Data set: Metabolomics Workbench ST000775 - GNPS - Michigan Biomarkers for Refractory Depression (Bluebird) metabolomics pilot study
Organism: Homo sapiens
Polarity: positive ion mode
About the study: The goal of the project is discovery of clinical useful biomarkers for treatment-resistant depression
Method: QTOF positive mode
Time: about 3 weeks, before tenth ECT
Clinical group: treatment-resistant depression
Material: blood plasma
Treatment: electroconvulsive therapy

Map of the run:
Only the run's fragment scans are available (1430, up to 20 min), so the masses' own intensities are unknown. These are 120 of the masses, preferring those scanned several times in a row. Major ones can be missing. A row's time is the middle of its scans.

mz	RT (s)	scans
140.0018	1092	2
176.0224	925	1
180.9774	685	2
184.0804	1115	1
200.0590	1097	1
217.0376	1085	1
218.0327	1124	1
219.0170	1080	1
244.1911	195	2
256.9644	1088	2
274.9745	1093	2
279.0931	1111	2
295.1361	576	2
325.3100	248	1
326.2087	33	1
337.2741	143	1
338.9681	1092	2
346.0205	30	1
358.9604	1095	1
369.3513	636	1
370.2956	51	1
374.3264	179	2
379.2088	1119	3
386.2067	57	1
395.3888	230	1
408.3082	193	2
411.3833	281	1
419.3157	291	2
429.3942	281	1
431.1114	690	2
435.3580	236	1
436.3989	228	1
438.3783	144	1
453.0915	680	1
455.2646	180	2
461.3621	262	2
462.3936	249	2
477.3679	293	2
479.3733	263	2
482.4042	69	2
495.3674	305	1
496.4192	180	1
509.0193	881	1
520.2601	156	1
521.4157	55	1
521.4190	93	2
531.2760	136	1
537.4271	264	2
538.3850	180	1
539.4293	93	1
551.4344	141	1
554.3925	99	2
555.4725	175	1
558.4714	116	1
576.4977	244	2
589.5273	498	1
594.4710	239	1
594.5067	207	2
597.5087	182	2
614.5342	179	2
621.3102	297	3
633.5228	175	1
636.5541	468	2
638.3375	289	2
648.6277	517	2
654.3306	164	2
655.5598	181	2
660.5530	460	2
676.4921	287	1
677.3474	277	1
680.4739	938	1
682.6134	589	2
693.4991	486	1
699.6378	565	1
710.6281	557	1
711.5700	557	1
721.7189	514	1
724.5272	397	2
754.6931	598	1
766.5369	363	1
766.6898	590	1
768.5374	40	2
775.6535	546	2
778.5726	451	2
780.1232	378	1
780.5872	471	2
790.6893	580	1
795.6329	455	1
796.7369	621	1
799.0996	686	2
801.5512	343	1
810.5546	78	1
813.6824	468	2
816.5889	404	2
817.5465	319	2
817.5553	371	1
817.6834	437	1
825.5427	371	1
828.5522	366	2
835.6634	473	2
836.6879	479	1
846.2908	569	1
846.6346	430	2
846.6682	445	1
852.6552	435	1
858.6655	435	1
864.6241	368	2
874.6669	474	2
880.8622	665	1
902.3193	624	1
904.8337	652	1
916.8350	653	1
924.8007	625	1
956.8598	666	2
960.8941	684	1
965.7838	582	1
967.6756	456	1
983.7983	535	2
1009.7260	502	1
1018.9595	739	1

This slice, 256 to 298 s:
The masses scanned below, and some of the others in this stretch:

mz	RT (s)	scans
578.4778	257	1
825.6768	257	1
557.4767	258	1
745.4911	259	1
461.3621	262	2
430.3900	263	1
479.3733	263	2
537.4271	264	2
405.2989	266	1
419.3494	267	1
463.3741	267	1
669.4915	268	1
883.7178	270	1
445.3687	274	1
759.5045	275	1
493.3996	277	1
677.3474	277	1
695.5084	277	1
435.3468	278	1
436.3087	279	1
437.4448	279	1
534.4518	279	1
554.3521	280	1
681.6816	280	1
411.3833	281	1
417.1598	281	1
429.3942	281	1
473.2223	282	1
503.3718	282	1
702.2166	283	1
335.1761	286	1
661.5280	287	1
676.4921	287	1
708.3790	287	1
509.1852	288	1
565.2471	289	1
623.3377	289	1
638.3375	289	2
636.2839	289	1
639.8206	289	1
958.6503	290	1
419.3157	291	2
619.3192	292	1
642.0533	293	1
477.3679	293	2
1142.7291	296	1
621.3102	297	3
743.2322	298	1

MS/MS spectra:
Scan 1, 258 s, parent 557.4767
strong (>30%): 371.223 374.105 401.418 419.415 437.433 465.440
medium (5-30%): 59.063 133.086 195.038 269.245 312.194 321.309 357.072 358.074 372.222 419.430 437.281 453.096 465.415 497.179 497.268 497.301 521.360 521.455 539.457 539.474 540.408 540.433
Tentative composition C33H65O6+. This ion alone may not settle the call.

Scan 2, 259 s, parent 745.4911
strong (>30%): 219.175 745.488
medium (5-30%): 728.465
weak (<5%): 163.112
[M+NH4]+ of C44H61N3O6; best candidate, uncertain: CC(C)(C)c1cc(Cn2c(=O)n(Cc3cc(C(C)(C)C)c(O)c(C(C)(C)C)c3)c(=O)n(Cc3cc(C(C)(C)C)c(O)c(C(C)(C)C)c3)c2=O)ccc1O.
Peak formulas, by exact mass:
- 163.112: C11H15O+
- 219.175: C15H23O+
- 728.465: C44H62N3O6+ loss of NH3
- 745.488: C44H65N4O6+ precursor
Possible structures for C44H61N3O6 [M+NH4]+ (probability):
- CC(C)(C)c1cc(Cn2c(=O)n(Cc3cc(C(C)(C)C)c(O)c(C(C)(C)C)c3)c(=O)n(Cc3cc(C(C)(C)C)c(O)c(C(C)(C)C)c3)c2=O)ccc1O (67%)
- something else (33%)

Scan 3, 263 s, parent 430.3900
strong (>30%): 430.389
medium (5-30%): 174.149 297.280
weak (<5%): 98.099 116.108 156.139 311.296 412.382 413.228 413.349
C25H52NO4+; most likely C25H51NO4 as [M+H]+. No structure assigned. Likely class: Fatty Acyls.
Peak formulas, by exact mass:
- 116.108: C6H14NO+
- 156.139: C9H18NO+
- 174.149: C9H20NO2+
- 297.280: C19H37O2+ loss of C6H15NO2
- 311.296: C20H39O2+ loss of C5H13NO2
- 412.382: C25H50NO3+ loss of H2O
- 430.389: C25H52NO4+ precursor
Possible structures for C25H51NO4 [M+H]+ (probability):
- CCCCCCCCCCCCCCCC(=O)OC(C)CN(CC(C)O)CC(C)O (in silico) (17%)
- something else (83%)

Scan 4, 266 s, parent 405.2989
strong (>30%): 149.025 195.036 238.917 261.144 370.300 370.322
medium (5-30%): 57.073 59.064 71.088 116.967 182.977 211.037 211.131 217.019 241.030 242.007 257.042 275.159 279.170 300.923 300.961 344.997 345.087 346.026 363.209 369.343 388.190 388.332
No confident formula. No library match.

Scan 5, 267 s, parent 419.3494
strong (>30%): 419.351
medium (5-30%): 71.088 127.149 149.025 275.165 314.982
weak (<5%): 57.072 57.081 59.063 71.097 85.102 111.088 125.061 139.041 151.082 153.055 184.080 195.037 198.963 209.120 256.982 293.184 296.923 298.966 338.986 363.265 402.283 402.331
Tentative composition C27H47O3+. This scan alone may not settle the call.

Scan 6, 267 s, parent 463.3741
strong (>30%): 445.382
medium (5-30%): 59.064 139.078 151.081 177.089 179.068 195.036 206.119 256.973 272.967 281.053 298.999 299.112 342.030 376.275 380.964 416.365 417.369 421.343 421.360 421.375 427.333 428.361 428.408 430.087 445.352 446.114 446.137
Tentative composition C29H51O4+. This scan alone may not settle the call.

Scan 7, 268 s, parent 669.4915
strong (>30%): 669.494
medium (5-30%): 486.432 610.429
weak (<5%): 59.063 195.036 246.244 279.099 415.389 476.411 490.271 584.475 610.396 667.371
C35H71N2NaO6P+; most likely C35H71N2O6P as [M+Na]+. No structure assigned. This scan alone may not settle the call.

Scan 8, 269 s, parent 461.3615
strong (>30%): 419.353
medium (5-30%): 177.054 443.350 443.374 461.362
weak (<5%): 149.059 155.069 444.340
Ion formula C29H49O4+; adduct and structure open. This scan alone may not settle the call.
Peak formulas, by exact mass:
- 177.054: C10H9O3+
- 419.353: C27H47O3+ loss of C2H2O
- 461.362: C29H49O4+ precursor

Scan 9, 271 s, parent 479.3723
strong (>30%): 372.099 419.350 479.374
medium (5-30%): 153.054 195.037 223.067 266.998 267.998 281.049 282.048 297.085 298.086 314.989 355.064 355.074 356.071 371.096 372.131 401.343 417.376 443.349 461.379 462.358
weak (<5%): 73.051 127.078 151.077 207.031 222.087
Fragments with one fitting formula: 151.077 C9H11O2+. No confident formula. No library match.

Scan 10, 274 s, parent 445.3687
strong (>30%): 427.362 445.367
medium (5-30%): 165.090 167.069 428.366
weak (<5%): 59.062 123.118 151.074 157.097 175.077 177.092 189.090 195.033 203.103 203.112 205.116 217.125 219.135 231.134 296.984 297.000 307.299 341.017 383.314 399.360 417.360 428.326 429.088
Tentative composition C29H49O3+. This scan alone may not settle the call.

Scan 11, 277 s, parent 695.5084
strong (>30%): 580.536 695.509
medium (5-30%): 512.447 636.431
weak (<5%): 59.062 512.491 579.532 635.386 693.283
Ion formula C37H73N2NaO6P+; adduct and structure open.

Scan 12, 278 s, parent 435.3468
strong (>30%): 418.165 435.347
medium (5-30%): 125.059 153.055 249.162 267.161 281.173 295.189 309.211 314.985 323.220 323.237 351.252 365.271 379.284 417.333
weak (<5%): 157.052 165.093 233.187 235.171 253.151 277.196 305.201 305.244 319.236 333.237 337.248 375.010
Tentative composition C27H47O4+. This scan alone may not settle the call.

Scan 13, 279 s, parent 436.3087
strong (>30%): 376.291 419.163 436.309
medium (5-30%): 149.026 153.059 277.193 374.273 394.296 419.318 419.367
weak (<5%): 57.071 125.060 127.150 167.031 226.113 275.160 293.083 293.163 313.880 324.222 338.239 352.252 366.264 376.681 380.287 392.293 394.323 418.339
Neutral losses: C2H4O2 to 376.291. Fragments with one fitting formula: 127.150 C9H19+, 57.071 C4H9+. No confident formula. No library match.

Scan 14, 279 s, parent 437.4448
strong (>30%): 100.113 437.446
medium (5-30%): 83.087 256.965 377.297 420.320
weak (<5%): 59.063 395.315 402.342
C28H57N2O+; most likely C28H56N2O as [M+H]+. No structure assigned.
Peak formulas, by exact mass:
- 100.113: C6H14N+
- 437.446: C28H57N2O+ precursor

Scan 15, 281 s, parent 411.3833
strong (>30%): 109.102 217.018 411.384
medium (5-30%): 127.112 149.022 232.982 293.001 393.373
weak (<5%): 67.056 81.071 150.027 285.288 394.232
Tentative composition C26H51O3+.

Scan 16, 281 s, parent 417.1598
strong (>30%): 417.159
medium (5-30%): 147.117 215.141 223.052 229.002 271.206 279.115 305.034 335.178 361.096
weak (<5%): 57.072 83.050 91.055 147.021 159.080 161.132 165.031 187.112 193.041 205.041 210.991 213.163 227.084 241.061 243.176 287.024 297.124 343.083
C19H31O6P2+; most likely C19H30O6P2 as [M+H]+. No structure assigned.
Peak formulas, by exact mass:
- 83.050: C5H7O+
- 147.021: C5H8O3P+
- 147.117: C11H15+
- 159.080: C11H11O+
- 213.163: C16H21+
- 229.002: C5H11O6P2+ loss of C14H20
- 243.176: C17H23O+ loss of C2H8O5P2
- 305.034: C11H15O6P2+ loss of C8H16
- 335.178: C19H28O3P+ loss of H3O3P
- 361.096: C15H23O6P2+ loss of C4H8
- 417.159: C19H31O6P2+ precursor
Possible structures for C19H30O6P2 [M+H]+ (probability):
- CC(C)(C)c1ccc(OP2OCC3(COP(O)OC3)CO2)c(C(C)(C)C)c1 (49%)
- something else (51%)

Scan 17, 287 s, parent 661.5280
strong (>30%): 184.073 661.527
Lipid: SM 31:1;O2 (C36H73N2O6P, [M+H]+).
Peak formulas, by exact mass:
- 184.073: C5H15NO4P+
- 661.527: C36H74N2O6P+ precursor

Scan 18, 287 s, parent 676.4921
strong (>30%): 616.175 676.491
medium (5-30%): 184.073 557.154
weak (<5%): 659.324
Ion formula C36H71NO8P+; adduct and structure open.

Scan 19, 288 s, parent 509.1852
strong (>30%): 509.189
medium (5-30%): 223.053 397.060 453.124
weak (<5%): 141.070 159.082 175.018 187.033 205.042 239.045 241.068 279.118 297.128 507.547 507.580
Reads as metal adduct ion.

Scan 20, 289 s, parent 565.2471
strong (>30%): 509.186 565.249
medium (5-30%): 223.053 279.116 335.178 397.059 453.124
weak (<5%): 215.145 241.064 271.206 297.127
Tentative composition C29H43O7P2+.
Peak formulas, by exact mass:
- 223.053: C11H12O3P+
- 271.206: C19H27O+
- 279.116: C15H20O3P+
- 397.059: C17H19O7P2+ loss of C12H24
- 453.124: C21H27O7P2+ loss of C8H16
- 509.186: C25H35O7P2+ loss of C4H8
- 565.249: C29H43O7P2+ precursor

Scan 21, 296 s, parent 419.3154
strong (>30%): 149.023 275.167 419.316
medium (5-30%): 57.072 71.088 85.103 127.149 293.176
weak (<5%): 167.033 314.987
[M+H]+ of C26H42O4; probably Diisononyl phthalate, CC(C)CCCCCCOC(=O)c1ccccc1C(=O)OCCCCCCC(C)C or a near isomer.
Peak formulas, by exact mass:
- 85.103: C6H13+
- 127.149: C9H19+
- 149.023: C8H5O3+
- 167.033: C8H7O4+
- 275.167: C17H23O3+ loss of C9H20O
- 293.176: C17H25O4+ loss of C9H18
- 419.316: C26H43O4+ precursor

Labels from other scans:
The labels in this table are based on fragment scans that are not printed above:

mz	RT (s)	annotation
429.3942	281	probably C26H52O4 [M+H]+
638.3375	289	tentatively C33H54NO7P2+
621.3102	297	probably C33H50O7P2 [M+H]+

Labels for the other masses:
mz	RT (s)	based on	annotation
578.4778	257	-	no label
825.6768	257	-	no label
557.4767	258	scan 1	tentatively C33H65O6+
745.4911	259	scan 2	tentatively CC(C)(C)c1cc(Cn2c(=O)n(Cc3cc(C(C)(C)C)c(O)c(C(C)(C)C)c3)c(=O)n(Cc3cc(C(C)(C)C)c(O)c(C(C)(C)C)c3)c2=O)ccc1O, C44H61N3O6 [M+NH4]+, usually a lab contaminant
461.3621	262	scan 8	probably C29H49O4+
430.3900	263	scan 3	probably C25H51NO4 [M+H]+
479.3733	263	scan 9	no label
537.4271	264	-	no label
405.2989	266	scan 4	no label
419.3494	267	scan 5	tentatively C27H47O3+
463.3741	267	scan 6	tentatively C29H51O4+
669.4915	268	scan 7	probably C35H71N2O6P [M+Na]+
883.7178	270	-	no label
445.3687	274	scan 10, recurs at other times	tentatively C29H49O3+ (perhaps background, or a peak's tail)
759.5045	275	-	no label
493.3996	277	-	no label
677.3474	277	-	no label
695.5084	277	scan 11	probably C37H73N2NaO6P+
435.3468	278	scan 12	tentatively C27H47O4+
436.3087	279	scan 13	no label
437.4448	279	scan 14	probably C28H56N2O [M+H]+
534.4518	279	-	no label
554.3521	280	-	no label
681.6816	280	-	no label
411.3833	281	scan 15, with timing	probably [M+H-H2O]+ of the molecule that gives 429.3942 (C26H52O4)
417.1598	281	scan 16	probably C19H30O6P2 [M+H]+
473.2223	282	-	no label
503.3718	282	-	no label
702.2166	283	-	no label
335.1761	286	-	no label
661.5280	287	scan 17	SM 31:1;O2, C36H73N2O6P [M+H]+
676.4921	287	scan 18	probably C36H71NO8P+
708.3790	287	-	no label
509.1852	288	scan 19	probably a metal adduct ion
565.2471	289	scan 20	tentatively C29H43O7P2+
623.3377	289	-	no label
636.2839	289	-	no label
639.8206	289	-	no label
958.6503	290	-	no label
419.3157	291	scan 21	likely Diisononyl phthalate or an isomer, C26H42O4 [M+H]+, usually a lab contaminant
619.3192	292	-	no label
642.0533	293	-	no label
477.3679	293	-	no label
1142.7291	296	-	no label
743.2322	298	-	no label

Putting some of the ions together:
- At 281 s, 2 masses probably come from one molecule, C26H52O4: 429.3942 [M+H]+ and 411.3833 [M+H-H2O]+.